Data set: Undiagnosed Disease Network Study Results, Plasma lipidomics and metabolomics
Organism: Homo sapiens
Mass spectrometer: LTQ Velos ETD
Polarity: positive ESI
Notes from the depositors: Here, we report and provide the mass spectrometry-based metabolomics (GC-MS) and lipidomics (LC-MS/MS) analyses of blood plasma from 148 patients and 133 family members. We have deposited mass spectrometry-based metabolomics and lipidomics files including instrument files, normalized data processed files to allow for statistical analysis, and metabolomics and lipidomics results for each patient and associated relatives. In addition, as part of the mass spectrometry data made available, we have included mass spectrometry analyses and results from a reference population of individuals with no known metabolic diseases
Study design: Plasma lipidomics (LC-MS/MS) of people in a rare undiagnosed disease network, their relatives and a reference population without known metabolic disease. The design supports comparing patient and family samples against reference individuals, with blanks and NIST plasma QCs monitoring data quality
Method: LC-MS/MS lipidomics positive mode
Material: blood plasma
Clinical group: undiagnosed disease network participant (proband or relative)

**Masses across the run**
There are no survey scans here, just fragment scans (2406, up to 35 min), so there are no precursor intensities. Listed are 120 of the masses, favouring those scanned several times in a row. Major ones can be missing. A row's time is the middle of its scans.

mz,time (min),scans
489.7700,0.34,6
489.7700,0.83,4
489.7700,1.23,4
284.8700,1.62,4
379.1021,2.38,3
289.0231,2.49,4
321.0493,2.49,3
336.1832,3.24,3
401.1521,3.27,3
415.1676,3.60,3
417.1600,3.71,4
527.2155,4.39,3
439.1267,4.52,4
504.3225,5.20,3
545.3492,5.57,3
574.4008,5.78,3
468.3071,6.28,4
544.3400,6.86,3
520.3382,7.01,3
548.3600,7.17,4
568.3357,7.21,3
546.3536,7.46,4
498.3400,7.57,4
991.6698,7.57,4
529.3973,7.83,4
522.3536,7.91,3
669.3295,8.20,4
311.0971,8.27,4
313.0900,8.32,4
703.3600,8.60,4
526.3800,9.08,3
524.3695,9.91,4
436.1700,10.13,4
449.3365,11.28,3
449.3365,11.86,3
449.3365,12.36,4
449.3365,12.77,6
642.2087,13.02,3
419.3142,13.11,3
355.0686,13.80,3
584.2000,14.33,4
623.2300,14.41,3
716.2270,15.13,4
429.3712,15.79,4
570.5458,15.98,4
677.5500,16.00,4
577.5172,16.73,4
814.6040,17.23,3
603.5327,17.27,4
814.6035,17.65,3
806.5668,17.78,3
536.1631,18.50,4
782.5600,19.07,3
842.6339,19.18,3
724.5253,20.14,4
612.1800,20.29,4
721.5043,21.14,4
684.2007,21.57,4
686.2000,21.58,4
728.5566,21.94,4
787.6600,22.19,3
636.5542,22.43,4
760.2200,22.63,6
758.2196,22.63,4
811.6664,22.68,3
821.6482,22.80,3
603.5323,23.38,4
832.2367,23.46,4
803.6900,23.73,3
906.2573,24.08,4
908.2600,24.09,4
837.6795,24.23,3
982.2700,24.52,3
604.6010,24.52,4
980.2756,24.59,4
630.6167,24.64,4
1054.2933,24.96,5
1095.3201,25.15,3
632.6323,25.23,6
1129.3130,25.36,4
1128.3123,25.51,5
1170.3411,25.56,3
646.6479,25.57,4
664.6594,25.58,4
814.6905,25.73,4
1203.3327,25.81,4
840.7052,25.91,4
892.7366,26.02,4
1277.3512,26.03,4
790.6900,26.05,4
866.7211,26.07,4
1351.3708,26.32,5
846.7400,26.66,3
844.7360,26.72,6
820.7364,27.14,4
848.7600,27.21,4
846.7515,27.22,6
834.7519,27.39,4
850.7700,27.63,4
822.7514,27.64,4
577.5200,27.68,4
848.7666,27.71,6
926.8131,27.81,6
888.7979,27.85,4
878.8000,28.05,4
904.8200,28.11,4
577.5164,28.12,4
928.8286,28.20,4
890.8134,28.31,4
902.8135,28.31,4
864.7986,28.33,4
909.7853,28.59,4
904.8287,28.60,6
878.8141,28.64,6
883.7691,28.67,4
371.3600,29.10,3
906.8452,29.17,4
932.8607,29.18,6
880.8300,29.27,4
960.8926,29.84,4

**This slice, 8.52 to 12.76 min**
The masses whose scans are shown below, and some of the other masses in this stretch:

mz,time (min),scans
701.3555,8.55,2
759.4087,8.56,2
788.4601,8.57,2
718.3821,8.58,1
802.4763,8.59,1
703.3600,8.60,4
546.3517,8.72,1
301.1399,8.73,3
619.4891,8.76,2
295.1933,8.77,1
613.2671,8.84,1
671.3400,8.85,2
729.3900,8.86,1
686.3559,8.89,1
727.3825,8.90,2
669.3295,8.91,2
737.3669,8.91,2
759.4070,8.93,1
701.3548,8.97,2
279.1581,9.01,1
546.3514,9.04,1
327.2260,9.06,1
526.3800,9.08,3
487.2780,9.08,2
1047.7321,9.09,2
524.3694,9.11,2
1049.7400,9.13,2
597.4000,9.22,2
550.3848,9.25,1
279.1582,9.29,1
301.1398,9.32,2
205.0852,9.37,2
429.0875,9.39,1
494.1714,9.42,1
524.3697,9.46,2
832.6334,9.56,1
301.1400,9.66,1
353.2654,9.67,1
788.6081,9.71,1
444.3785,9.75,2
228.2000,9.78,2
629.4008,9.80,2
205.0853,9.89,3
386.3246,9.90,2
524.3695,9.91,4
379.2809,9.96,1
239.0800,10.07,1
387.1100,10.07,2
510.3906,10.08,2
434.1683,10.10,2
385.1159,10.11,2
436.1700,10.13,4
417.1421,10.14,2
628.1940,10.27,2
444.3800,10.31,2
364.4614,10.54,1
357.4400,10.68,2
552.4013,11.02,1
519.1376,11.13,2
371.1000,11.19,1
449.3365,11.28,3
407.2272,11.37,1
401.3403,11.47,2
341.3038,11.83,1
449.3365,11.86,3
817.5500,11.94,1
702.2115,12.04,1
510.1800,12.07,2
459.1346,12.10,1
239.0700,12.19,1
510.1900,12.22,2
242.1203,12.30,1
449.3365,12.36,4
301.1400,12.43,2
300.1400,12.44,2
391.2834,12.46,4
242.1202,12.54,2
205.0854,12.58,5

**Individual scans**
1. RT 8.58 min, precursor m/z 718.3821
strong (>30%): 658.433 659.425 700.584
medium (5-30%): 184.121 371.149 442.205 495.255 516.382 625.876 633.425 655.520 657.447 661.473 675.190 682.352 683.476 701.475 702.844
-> Ion formula probably C35H62NO10P2+. This ion alone may not settle the call. Some main peaks are unassigned, so the spectrum may be mixed.

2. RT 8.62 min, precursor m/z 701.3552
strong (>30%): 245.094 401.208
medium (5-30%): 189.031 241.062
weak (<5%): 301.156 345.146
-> Ion formula probably C35H59O10P2+. Confidence 0.75.
Peak assignments: 189.031 = C7H10O4P+ | 241.062 = C11H14O4P+ | 245.094 = C11H18O4P+ | 401.208 = C20H34O6P+

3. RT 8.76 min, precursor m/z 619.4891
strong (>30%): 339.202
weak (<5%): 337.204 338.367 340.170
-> Ion formula probably C36H68NaO6+. A better scan would help confirm this. Some main peaks are unassigned, so the spectrum may be mixed.

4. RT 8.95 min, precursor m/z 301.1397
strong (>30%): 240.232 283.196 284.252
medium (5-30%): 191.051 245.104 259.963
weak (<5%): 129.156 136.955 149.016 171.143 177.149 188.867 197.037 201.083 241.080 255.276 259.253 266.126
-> Ion formula probably C16H22NaO4+. A better scan would help confirm this.

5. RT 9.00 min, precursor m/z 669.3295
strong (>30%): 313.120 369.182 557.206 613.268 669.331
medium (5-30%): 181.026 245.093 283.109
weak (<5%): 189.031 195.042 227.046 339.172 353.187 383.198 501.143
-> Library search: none. Formula candidates: C41H46N2NaO5+ 0.12. Mass differences fit C4H8 to 613.268.

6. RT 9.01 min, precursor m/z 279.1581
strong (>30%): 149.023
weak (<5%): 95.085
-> Tentatively Dibutyl phthalate, CCCCOC(=O)c1ccccc1C(=O)OCCCC or a related isomer (C16H22O4, [M+H]+). Confidence 0.52.
Peak assignments: 149.023 = C8H5O3+

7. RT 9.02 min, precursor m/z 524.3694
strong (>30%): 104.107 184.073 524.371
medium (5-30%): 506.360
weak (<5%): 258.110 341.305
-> LPC 18:0, C26H54NO7P, [M+H]+; lysophosphatidylcholine by its class-specific fragments.
Peak assignments: 104.107 = C5H14NO+ | 184.073 = C5H15NO4P+ | 506.360 = C26H53NO6P+ | 524.371 = C26H55NO7P+ precursor

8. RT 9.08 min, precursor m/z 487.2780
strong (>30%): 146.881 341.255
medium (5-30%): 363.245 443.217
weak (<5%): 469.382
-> Ion formula probably C23H45NaO7P+. A better scan would help confirm this.

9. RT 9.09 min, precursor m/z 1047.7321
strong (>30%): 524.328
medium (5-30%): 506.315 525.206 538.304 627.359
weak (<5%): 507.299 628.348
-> Elutes with scan 7, and together they fit one molecule, C26H54NO7P, as [M+H]+ there and [2M+H]+ here. That would make the ion C52H109N2O14P2+.

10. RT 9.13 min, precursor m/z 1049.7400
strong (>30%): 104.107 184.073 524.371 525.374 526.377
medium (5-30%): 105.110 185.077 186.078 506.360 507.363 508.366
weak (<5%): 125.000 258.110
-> Ion formula C52H109N2O14P2+; adduct and structure open. What was isolated is the M+2 isotope of that ion. Confidence 0.91.

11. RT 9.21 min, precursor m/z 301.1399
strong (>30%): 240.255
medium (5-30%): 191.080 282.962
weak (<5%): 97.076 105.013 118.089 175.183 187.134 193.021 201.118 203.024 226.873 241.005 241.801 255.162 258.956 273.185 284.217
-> Ion formula C16H22NaO4+; adduct and structure open. This ion alone may not settle the call.

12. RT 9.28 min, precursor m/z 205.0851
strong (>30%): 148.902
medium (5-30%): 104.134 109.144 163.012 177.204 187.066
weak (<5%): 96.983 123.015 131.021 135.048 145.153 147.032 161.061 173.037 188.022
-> Ion formula probably C12H13O3+. A better scan would help confirm this. Some main peaks are unassigned, so the spectrum may be mixed.

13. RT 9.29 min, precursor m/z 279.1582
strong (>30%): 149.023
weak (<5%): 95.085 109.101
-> Tentatively Dibutyl phthalate, CCCCOC(=O)c1ccccc1C(=O)OCCCC or a related isomer (C16H22O4, [M+H]+). Confidence 0.52. Likely class: Benzene and substituted derivatives.
Peak assignments: 149.023 = C8H5O3+

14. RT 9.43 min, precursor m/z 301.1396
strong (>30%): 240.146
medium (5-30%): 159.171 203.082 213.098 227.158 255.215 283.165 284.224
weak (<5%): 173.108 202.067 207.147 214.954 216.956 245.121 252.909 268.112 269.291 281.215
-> Ion formula C16H22NaO4+; adduct and structure open. This ion alone may not settle the call.

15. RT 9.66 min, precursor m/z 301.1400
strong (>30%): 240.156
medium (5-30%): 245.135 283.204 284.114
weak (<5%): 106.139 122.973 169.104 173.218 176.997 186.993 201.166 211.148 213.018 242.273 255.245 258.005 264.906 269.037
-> Ion formula C16H22NaO4+; adduct and structure open. This ion alone may not settle the call.

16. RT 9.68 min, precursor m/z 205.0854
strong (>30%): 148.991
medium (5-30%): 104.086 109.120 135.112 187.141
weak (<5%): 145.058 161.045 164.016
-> Ion formula probably C12H13O3+. A better scan would help confirm this. Some main peaks are unassigned, so the spectrum may be mixed.

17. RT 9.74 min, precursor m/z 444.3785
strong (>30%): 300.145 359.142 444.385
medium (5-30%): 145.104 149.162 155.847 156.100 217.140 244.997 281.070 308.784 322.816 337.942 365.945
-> Reads as siloxane background ion. A better scan would help confirm this. Confidence 0.93.

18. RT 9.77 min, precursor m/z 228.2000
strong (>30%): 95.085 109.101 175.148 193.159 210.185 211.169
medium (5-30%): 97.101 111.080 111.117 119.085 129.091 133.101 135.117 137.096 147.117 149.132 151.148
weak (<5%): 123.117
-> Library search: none. No confident formula.

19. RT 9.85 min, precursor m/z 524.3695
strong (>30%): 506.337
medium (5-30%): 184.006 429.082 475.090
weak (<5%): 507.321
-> Ion formula probably C26H55NO7P+. A better scan would help confirm this. Confidence 0.81.

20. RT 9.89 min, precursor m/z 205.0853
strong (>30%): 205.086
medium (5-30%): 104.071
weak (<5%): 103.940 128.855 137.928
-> Ion formula probably C12H13O3+.

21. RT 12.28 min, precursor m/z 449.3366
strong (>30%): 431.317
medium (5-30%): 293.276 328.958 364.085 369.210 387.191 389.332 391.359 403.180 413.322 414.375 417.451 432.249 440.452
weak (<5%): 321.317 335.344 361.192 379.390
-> Ion formula probably C26H45N2O4+. A better scan would help confirm this. Some main peaks are unassigned, so the spectrum may be mixed.

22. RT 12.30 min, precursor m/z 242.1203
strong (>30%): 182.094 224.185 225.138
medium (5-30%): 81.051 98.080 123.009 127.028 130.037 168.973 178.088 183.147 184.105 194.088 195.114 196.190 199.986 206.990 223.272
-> Ion formula probably C12H20NO2S+. A better scan would help confirm this. Some main peaks are unassigned, so the spectrum may be mixed.

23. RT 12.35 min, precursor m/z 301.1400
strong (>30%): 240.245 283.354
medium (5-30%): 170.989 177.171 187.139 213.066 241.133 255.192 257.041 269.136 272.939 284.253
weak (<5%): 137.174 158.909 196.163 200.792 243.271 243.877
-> Ion formula probably C16H22NaO4+. A better scan would help confirm this.

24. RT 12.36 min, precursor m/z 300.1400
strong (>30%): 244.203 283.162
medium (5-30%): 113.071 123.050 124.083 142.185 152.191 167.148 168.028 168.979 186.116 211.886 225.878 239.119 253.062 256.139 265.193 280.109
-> Ion formula probably C10H18N7O4+.

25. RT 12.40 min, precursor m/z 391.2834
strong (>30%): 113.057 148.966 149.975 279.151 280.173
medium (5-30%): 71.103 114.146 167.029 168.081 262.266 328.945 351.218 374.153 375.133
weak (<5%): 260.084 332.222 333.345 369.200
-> Ion formula probably C24H39O4+. A better scan would help confirm this. Some main peaks are unassigned, so the spectrum may be mixed.

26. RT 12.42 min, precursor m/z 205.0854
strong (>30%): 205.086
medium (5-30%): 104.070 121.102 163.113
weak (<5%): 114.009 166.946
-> Ion formula probably C12H13O3+. A better scan would help confirm this.

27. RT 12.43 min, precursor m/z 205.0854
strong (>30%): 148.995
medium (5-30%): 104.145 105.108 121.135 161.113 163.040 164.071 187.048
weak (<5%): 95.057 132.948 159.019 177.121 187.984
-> Ion formula C12H13O3+; adduct and structure open. A better scan would help confirm this. Some main peaks are unassigned, so the spectrum may be mixed.

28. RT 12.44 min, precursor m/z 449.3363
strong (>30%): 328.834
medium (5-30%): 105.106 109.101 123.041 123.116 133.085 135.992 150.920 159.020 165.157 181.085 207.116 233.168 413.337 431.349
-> Ion formula probably C26H45N2O4+. A better scan would help confirm this.

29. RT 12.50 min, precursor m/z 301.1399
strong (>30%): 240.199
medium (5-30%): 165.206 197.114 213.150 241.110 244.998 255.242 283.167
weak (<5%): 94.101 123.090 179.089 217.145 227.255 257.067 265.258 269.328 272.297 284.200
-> Ion formula probably C16H22NaO4+. A better scan would help confirm this.

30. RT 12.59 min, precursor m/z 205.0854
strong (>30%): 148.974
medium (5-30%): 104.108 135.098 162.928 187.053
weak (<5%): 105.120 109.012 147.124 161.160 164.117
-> Ion formula probably C12H13O3+. A better scan would help confirm this. Some main peaks are unassigned, so the spectrum may be mixed.

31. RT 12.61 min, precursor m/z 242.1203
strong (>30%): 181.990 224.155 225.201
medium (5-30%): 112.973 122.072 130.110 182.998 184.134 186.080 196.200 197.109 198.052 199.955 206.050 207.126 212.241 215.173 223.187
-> Ion formula probably C12H20NO2S+. A better scan would help confirm this. Some main peaks are unassigned, so the spectrum may be mixed.

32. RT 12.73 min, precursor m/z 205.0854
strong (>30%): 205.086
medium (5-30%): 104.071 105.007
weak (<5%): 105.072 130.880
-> Ion formula probably C12H13O3+. A better scan would help confirm this.

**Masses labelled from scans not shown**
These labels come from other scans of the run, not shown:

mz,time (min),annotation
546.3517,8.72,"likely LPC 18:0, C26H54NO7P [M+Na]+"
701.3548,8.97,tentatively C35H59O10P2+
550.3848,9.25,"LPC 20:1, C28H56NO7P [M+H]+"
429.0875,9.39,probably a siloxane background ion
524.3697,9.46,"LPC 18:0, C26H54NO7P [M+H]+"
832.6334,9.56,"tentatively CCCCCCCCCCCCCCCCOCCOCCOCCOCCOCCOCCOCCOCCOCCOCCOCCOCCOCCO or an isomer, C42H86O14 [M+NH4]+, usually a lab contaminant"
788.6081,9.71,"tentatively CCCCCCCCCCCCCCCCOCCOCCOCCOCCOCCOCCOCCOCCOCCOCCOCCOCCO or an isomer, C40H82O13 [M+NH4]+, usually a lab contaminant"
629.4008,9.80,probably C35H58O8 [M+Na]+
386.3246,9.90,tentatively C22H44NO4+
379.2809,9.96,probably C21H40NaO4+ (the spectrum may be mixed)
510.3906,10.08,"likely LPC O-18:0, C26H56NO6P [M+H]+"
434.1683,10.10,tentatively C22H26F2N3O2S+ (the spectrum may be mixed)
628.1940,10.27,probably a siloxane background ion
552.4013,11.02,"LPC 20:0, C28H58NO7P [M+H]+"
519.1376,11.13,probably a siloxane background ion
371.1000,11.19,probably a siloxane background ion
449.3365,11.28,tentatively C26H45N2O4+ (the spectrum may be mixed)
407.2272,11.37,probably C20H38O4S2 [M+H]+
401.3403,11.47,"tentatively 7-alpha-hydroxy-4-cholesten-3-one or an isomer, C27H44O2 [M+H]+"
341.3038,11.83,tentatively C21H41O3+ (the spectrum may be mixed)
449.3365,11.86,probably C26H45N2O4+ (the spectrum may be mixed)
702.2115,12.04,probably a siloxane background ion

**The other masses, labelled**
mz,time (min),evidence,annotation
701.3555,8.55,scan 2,tentatively C35H59O10P2+
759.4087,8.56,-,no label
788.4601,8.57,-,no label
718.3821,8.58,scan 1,tentatively C35H62NO10P2+ (the spectrum may be mixed)
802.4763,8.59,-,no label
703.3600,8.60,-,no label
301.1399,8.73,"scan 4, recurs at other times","tentatively C16H22NaO4+ (perhaps background, or a peak's tail)"
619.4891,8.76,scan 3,tentatively C36H68NaO6+ (the spectrum may be mixed)
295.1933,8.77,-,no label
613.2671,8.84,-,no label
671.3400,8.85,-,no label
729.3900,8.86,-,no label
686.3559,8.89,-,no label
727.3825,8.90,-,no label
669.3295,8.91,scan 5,no label
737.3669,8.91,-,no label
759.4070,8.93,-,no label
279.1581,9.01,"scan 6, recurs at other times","tentatively Dibutyl phthalate or an isomer, C16H22O4 [M+H]+, usually a lab contaminant (perhaps background, or a peak's tail)"
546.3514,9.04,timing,probably [M+Na]+ of the molecule that gives 524.3694 (LPC 18:0)
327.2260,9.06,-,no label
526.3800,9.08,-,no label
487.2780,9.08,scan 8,tentatively C23H45NaO7P+
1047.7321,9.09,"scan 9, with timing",probably [2M+H]+ of the molecule that gives 524.3694 (LPC 18:0)
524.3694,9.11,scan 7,"LPC 18:0, C26H54NO7P [M+H]+"
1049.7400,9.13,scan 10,perhaps an isotope peak of C52H109N2O14P2+
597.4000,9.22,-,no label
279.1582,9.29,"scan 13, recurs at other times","tentatively Dibutyl phthalate or an isomer, C16H22O4 [M+H]+, usually a lab contaminant (perhaps background, or a peak's tail)"
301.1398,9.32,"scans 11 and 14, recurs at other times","probably C16H22NaO4+ (perhaps background, or a peak's tail)"
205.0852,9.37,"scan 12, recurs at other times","tentatively C12H13O3+ (the spectrum may be mixed) (perhaps background, or a peak's tail)"
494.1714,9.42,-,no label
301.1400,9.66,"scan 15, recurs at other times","probably C16H22NaO4+ (perhaps background, or a peak's tail)"
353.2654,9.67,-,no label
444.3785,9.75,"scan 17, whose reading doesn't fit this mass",no label
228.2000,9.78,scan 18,no label
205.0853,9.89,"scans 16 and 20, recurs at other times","tentatively C12H13O3+ (the spectrum may be mixed) (perhaps background, or a peak's tail)"
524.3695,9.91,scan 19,tentatively C26H55NO7P+
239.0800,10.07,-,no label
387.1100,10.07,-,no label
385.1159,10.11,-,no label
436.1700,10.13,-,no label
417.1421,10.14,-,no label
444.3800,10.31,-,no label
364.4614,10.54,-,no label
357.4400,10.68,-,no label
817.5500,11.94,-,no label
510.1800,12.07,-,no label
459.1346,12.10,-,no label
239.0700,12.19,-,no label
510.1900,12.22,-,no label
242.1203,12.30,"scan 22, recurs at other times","tentatively C12H20NO2S+ (the spectrum may be mixed) (perhaps background, or a peak's tail)"
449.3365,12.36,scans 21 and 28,tentatively C26H45N2O4+ (the spectrum may be mixed)
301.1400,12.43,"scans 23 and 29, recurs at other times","tentatively C16H22NaO4+ (perhaps background, or a peak's tail)"
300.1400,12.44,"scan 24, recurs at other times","tentatively C10H18N7O4+ (perhaps background, or a peak's tail)"
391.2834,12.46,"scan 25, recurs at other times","tentatively C24H39O4+ (the spectrum may be mixed) (perhaps background, or a peak's tail)"
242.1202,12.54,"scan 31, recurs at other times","tentatively C12H20NO2S+ (the spectrum may be mixed) (perhaps background, or a peak's tail)"
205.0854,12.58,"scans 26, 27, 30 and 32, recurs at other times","tentatively C12H13O3+ (perhaps background, or a peak's tail)"

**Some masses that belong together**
- At 9.11 min, 3 masses probably come from one molecule, LPC 18:0 (C26H54NO7P): 524.3694 [M+H]+, 546.3514 [M+Na]+ and 1047.7321 [2M+H]+.